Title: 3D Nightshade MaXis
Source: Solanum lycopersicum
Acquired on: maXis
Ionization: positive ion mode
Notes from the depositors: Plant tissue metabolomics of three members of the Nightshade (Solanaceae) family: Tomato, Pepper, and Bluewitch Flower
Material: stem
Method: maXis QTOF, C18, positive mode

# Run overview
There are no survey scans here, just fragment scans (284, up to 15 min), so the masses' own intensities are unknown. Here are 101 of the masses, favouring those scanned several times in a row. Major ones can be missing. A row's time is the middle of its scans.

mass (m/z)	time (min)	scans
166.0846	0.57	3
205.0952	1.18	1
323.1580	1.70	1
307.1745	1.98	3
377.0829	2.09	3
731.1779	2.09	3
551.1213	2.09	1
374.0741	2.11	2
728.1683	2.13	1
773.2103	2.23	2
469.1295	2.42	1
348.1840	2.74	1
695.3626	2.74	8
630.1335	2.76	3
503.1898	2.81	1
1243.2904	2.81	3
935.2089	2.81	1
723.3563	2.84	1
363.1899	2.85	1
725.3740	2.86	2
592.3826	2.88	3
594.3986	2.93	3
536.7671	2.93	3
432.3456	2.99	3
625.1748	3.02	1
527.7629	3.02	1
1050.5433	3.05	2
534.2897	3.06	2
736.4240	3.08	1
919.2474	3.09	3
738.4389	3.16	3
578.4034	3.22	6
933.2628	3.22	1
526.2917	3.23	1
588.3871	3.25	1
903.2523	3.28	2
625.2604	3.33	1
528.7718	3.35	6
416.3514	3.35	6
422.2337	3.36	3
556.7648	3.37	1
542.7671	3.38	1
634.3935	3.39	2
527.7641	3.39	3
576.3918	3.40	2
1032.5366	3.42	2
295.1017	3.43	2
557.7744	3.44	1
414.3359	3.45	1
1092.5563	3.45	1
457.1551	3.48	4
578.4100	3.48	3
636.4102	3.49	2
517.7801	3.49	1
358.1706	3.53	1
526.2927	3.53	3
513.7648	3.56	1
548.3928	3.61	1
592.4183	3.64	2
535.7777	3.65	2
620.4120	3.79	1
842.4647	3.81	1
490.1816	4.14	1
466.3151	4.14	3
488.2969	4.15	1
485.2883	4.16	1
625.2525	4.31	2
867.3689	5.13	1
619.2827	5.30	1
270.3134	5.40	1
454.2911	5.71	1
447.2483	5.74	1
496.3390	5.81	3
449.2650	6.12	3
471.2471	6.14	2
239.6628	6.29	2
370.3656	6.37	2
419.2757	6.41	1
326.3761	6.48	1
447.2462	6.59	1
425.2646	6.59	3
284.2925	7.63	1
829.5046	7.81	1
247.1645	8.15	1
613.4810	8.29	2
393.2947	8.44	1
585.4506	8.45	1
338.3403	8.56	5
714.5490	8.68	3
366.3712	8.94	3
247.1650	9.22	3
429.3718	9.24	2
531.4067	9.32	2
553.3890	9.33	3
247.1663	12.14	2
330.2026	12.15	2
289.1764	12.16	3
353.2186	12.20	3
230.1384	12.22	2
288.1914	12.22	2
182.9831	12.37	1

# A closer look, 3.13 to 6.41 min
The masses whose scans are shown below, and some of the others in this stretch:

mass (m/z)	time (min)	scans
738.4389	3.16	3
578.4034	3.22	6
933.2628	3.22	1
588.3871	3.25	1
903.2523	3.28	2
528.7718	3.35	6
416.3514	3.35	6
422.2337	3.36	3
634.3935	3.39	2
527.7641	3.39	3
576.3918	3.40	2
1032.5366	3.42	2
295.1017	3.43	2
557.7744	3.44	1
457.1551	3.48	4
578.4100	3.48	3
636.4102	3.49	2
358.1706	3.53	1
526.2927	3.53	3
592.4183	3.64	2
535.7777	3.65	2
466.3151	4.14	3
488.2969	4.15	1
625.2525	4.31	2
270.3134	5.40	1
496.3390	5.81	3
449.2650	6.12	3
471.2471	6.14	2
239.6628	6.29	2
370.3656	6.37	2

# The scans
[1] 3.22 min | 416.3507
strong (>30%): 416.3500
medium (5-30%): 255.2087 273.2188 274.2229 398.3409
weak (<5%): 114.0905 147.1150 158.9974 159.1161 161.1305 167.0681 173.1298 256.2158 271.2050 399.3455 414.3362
Tentative: Tomatidine (C27H45NO2, [M+H]+), CC1CCC2(NC1)OC1CC3C4CCC5CC(O)CCC5(C)C4CCC3(C)C1C2C, or a close isomer.
Peak formulas, by exact mass:
- 161.1305 C12H17+
- 255.2087 C19H27+ (loss of C8H19NO2)
- 256.2158 C19H28+•
- 273.2188 C19H29O+ (loss of C8H17NO)
- 398.3409 C27H44NO+ (loss of H2O)
- 416.3500 C27H46NO2+ precursor

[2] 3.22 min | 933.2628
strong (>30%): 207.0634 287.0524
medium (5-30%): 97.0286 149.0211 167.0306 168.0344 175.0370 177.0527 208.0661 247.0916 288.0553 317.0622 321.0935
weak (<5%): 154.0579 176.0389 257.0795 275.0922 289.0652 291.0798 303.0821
Ion formula C43H49O23+; adduct and structure open. Confidence 0.98.
Peak formulas, by exact mass:
- 97.0286 C5H5O2+
- 149.0211 C8H5O3+
- 175.0370 C10H7O3+
- 177.0527 C10H9O3+
- 207.0634 C11H11O4+
- 257.0795 C15H13O4+
- 287.0524 C15H11O6+
- 303.0821 C16H15O6+
- 317.0622 C16H13O7+
- 321.0935 C16H17O7+

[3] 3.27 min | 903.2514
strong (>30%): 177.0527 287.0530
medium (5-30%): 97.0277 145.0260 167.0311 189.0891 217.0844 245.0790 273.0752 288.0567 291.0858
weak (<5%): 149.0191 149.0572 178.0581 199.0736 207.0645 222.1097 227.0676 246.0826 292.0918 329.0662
Ion formula C42H47O22+; adduct and structure open. Confidence 0.97. Class: Flavonoids.
Peak formulas, by exact mass:
- 97.0277 C5H5O2+
- 177.0527 C10H9O3+
- 189.0891 C12H13O2+
- 217.0844 C13H13O3+
- 245.0790 C14H13O4+
- 273.0752 C15H13O5+
- 287.0530 C15H11O6+
- 291.0858 C15H15O6+

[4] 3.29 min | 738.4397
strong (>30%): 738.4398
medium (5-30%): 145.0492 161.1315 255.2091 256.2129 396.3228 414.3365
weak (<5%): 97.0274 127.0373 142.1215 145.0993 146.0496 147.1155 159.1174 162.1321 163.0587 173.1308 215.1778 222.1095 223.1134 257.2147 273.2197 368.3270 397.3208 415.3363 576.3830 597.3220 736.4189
Likely formula C39H63NO12 ([M+H]+, ion C39H64NO12+). Confidence 0.93. Class: Steroids and steroid derivatives.
Peak formulas, by exact mass:
- 97.0274 C5H5O2+
- 127.0373 C6H7O3+
- 142.1215 C8H16NO+
- 145.0492 C6H9O4+
- 145.0993 C11H13+
- 147.1155 C11H15+
- 161.1315 C12H17+
- 163.0587 C6H11O5+
- 173.1308 C13H17+
- 215.1778 C16H23+
- 222.1095 C12H16NO3+
- 255.2091 C19H27+
- 273.2197 C19H29O+
- 368.3270 C26H42N+
- 396.3228 C27H42NO+
- 415.3363 C24H47O5+
- 576.3830 C33H54NO7+ (loss of C6H10O5)
- 597.3220 C31H49O11+ (loss of C8H15NO)
- 738.4398 C39H64NO12+ precursor

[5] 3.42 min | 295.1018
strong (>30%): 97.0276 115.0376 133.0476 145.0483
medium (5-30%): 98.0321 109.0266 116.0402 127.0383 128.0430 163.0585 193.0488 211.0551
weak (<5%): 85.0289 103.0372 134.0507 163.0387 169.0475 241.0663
Ion formula C11H19O9+; adduct and structure open. Confidence 1.00.
Peak formulas, by exact mass:
- 97.0276 C5H5O2+ (loss of C6H14O7)
- 109.0266 C6H5O2+
- 115.0376 C5H7O3+ (loss of C6H12O6)
- 127.0383 C6H7O3+ (loss of C5H12O6)
- 133.0476 C5H9O4+ (loss of C6H10O5)
- 145.0483 C6H9O4+ (loss of C5H10O5)
- 163.0585 C6H11O5+ (loss of C5H8O4)
- 169.0475 C8H9O4+
- 193.0488 C10H9O4+

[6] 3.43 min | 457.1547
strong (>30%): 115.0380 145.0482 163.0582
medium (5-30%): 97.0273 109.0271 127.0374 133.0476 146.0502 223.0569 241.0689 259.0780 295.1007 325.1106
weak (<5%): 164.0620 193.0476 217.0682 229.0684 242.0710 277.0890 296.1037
Ion formula C17H29O14+; adduct and structure open. Confidence 0.97.
Peak formulas, by exact mass:
- 97.0273 C5H5O2+
- 109.0271 C6H5O2+
- 115.0380 C5H7O3+
- 127.0374 C6H7O3+
- 133.0476 C5H9O4+
- 145.0482 C6H9O4+
- 163.0582 C6H11O5+
- 241.0689 C11H13O6+
- 259.0780 C11H15O7+ (loss of C6H14O7)
- 295.1007 C11H19O9+ (loss of C6H10O5)
- 325.1106 C12H21O10+ (loss of C5H8O4)

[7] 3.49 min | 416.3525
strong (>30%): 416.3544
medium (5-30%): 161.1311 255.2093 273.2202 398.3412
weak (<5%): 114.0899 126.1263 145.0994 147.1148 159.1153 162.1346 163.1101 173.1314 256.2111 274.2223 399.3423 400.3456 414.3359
C27H45NO2, [M+H]+: Tomatidine or an isomer (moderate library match). CC1CCC2(NC1)OC1CC3C4CCC5CC(O)CCC5(C)C4CCC3(C)C1C2C.
Peak formulas, by exact mass:
- 114.0899 C6H12NO+
- 126.1263 C8H16N+
- 145.0994 C11H13+
- 147.1148 C11H15+
- 159.1153 C12H15+
- 161.1311 C12H17+
- 255.2093 C19H27+ (loss of C8H19NO2)
- 273.2202 C19H29O+ (loss of C8H17NO)
- 398.3412 C27H44NO+ (loss of H2O)

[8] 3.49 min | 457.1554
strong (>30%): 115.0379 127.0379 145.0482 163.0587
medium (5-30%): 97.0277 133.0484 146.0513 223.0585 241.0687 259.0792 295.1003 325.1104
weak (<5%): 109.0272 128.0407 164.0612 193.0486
Ion formula C17H29O14+; adduct and structure open. Confidence 0.97.
Peak formulas, by exact mass:
- 97.0277 C5H5O2+
- 109.0272 C6H5O2+
- 115.0379 C5H7O3+
- 127.0379 C6H7O3+
- 133.0484 C5H9O4+
- 145.0482 C6H9O4+
- 163.0587 C6H11O5+
- 223.0585 C11H11O5+
- 241.0687 C11H13O6+
- 259.0792 C11H15O7+ (loss of C6H14O7)
- 295.1003 C11H19O9+ (loss of C6H10O5)
- 325.1104 C12H21O10+ (loss of C5H8O4)

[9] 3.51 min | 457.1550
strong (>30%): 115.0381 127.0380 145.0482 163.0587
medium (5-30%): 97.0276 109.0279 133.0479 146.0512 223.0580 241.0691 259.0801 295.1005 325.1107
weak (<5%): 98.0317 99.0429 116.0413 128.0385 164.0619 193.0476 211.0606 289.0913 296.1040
Ion formula C17H29O14+; adduct and structure open. Confidence 0.97.
Peak formulas, by exact mass:
- 97.0276 C5H5O2+
- 109.0279 C6H5O2+
- 115.0381 C5H7O3+
- 127.0380 C6H7O3+
- 133.0479 C5H9O4+
- 145.0482 C6H9O4+
- 163.0587 C6H11O5+
- 223.0580 C11H11O5+
- 241.0691 C11H13O6+
- 259.0801 C11H15O7+ (loss of C6H14O7)
- 295.1005 C11H19O9+ (loss of C6H10O5)
- 325.1107 C12H21O10+ (loss of C5H8O4)

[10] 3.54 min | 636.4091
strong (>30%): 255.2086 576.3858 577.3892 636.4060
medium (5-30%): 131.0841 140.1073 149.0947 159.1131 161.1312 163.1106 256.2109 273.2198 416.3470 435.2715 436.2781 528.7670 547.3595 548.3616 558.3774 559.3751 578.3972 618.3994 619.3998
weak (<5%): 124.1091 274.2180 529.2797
Likely formula C35H57NO9 ([M+H]+, ion C35H58NO9+). Confidence 0.94.
Peak formulas, by exact mass:
- 131.0841 C10H11+
- 149.0947 C10H13O+
- 161.1312 C12H17+
- 163.1106 C11H15O+
- 255.2086 C19H27+
- 273.2198 C19H29O+
- 435.2715 C25H39O6+
- 547.3595 C32H51O7+ (loss of C3H7NO2)
- 558.3774 C33H52NO6+ (loss of C2H6O3)
- 576.3858 C33H54NO7+ (loss of C2H4O2)
- 578.3972 C33H56NO7+ (loss of C2H2O2)
- 618.3994 C35H56NO8+ (loss of H2O)
- 636.4060 C35H58NO9+ precursor
Ranked candidates for C35H57NO9 [M+H]+:
- CC(=O)OC1CC(C)CNC12OC1CC3C4CCC5CC(OC6OC(CO)C(O)C(O)C6O)CCC5(C)C4CCC3(C)C1C2C (in silico) 0.19
- other 0.81

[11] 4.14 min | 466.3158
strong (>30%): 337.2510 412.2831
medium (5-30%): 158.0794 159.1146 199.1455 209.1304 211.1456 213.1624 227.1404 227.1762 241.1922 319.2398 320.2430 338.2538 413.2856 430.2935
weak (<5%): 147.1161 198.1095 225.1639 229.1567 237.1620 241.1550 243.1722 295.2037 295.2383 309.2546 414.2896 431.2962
Neutral formula C26H43NO6 ([M+H]+); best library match glycocholic acid, SMILES C1(O)CC2C(C(O)CC3CC(O)CCC32C)C2CCC(C(C)CCC(=O)NCC(=O)O)C12C. Stereochemistry is not determined.
Peak formulas, by exact mass:
- 158.0794 C7H12NO3+
- 159.1146 C12H15+
- 199.1455 C15H19+
- 209.1304 C16H17+
- 211.1456 C16H19+
- 213.1624 C16H21+
- 227.1404 C16H19O+
- 227.1762 C17H23+
- 229.1567 C16H21O+
- 241.1922 C18H25+
- 243.1722 C17H23O+
- 319.2398 C24H31+
- 337.2510 C24H33O+
- 412.2831 C26H38NO3+ (loss of 3 H2O)
- 430.2935 C26H40NO4+ (loss of 2 H2O)

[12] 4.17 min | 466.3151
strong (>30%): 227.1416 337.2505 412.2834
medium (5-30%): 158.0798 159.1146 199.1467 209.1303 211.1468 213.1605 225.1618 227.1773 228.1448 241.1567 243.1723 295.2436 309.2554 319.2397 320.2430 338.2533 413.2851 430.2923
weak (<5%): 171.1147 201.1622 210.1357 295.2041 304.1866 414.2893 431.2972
[M+H]+ of C26H43NO6. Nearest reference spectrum glycocholic acid, CC(CCC(=O)NCC(=O)O)C1CCC2C3C(O)CC4CC(O)CCC4(C)C3CC(O)C12C; the fit is partial, so an isomer is as likely.
Peak formulas, by exact mass:
- 158.0798 C7H12NO3+
- 159.1146 C12H15+
- 171.1147 C13H15+
- 199.1467 C15H19+
- 201.1622 C15H21+
- 209.1303 C16H17+
- 211.1468 C16H19+
- 225.1618 C17H21+
- 227.1416 C16H19O+
- 227.1773 C17H23+
- 241.1567 C17H21O+
- 243.1723 C17H23O+
- 319.2397 C24H31+
- 337.2505 C24H33O+
- 412.2834 C26H38NO3+ (loss of 3 H2O)
- 430.2923 C26H40NO4+ (loss of 2 H2O)

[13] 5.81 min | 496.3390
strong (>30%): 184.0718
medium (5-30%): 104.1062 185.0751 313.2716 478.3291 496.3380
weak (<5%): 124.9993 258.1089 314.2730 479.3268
LPC 16:0, C24H50NO7P, [M+H]+; lysophosphatidylcholine by its class-specific fragments. The spectrum gives chain length, not branching or attachment site.
Peak formulas, by exact mass:
- 104.1062 C5H14NO+
- 184.0718 C5H15NO4P+
- 313.2716 C19H37O3+ (loss of C5H14NO4P)
- 496.3380 C24H51NO7P+ precursor

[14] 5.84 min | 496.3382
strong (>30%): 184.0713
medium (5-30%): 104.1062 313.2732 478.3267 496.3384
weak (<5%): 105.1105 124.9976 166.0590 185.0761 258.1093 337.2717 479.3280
lysophosphatidylcholine; LPC 16:0; C24H50NO7P; [M+H]+.
Peak formulas, by exact mass:
- 104.1062 C5H14NO+
- 184.0713 C5H15NO4P+
- 337.2717 C21H37O3+
- 478.3267 C24H49NO6P+ (loss of H2O)
- 496.3384 C24H51NO7P+ precursor

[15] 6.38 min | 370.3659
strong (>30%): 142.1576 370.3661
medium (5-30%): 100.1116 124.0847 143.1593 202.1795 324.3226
Likely formula C23H47NO2 ([M+H]+, ion C23H48NO2+). Confidence 0.96.
Peak formulas, by exact mass:
- 100.1116 C6H14N+
- 142.1576 C9H20N+
- 202.1795 C11H24NO2+ (loss of C12H24)
- 324.3226 C21H42NO+ (loss of C2H6O)
- 370.3661 C23H48NO2+ precursor
Ranked candidates for C23H47NO2 [M+H]+:
- CCCCCCCCCCCCOC(=O)CCN(CCCC)CCCC (in silico) 0.15
- other 0.85

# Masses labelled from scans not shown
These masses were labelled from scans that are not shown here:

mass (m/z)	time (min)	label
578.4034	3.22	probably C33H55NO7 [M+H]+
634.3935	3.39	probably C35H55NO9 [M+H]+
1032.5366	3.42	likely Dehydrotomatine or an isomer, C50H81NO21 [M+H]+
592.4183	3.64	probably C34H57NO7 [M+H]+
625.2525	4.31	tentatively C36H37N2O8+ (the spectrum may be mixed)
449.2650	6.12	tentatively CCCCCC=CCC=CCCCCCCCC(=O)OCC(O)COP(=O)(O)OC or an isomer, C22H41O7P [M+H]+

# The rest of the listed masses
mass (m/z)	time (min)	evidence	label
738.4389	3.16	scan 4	probably C39H63NO12 [M+H]+
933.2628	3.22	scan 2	C43H49O23+
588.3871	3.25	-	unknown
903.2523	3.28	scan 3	C42H47O22+
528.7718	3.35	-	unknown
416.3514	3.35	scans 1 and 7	tentatively Tomatidine or an isomer, C27H45NO2 [M+H]+
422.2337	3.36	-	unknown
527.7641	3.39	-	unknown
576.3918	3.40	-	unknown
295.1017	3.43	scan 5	C11H19O9+
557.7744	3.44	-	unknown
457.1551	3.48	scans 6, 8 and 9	C17H29O14+
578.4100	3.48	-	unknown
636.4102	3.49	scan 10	probably C35H57NO9 [M+H]+
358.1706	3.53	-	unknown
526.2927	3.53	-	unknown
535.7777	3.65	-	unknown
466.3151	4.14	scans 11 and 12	putatively glycocholic acid, C26H43NO6 [M+H]+
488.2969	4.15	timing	probably [M+Na]+ of the molecule that gives 466.3151 (putatively glycocholic acid)
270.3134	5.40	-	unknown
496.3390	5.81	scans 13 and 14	LPC 16:0, C24H50NO7P [M+H]+
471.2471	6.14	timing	probably [M+Na]+ of the molecule that gives 449.2650 (tentatively CCCCCC=CCC=CCCCCCCCC(=O)OCC(O)COP(=O)(O)OC or an isomer)
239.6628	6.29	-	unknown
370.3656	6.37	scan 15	probably C23H47NO2 [M+H]+

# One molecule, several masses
- At 4.14 min, 2 masses probably come from one molecule, putatively glycocholic acid (C26H43NO6): 466.3151 [M+H]+ and 488.2969 [M+Na]+.
- At 6.12 min, 2 masses probably come from one molecule, tentatively CCCCCC=CCC=CCCCCCCCC(=O)OCC(O)COP(=O)(O)OC or an isomer (C22H41O7P): 449.2650 [M+H]+ and 471.2471 [M+Na]+.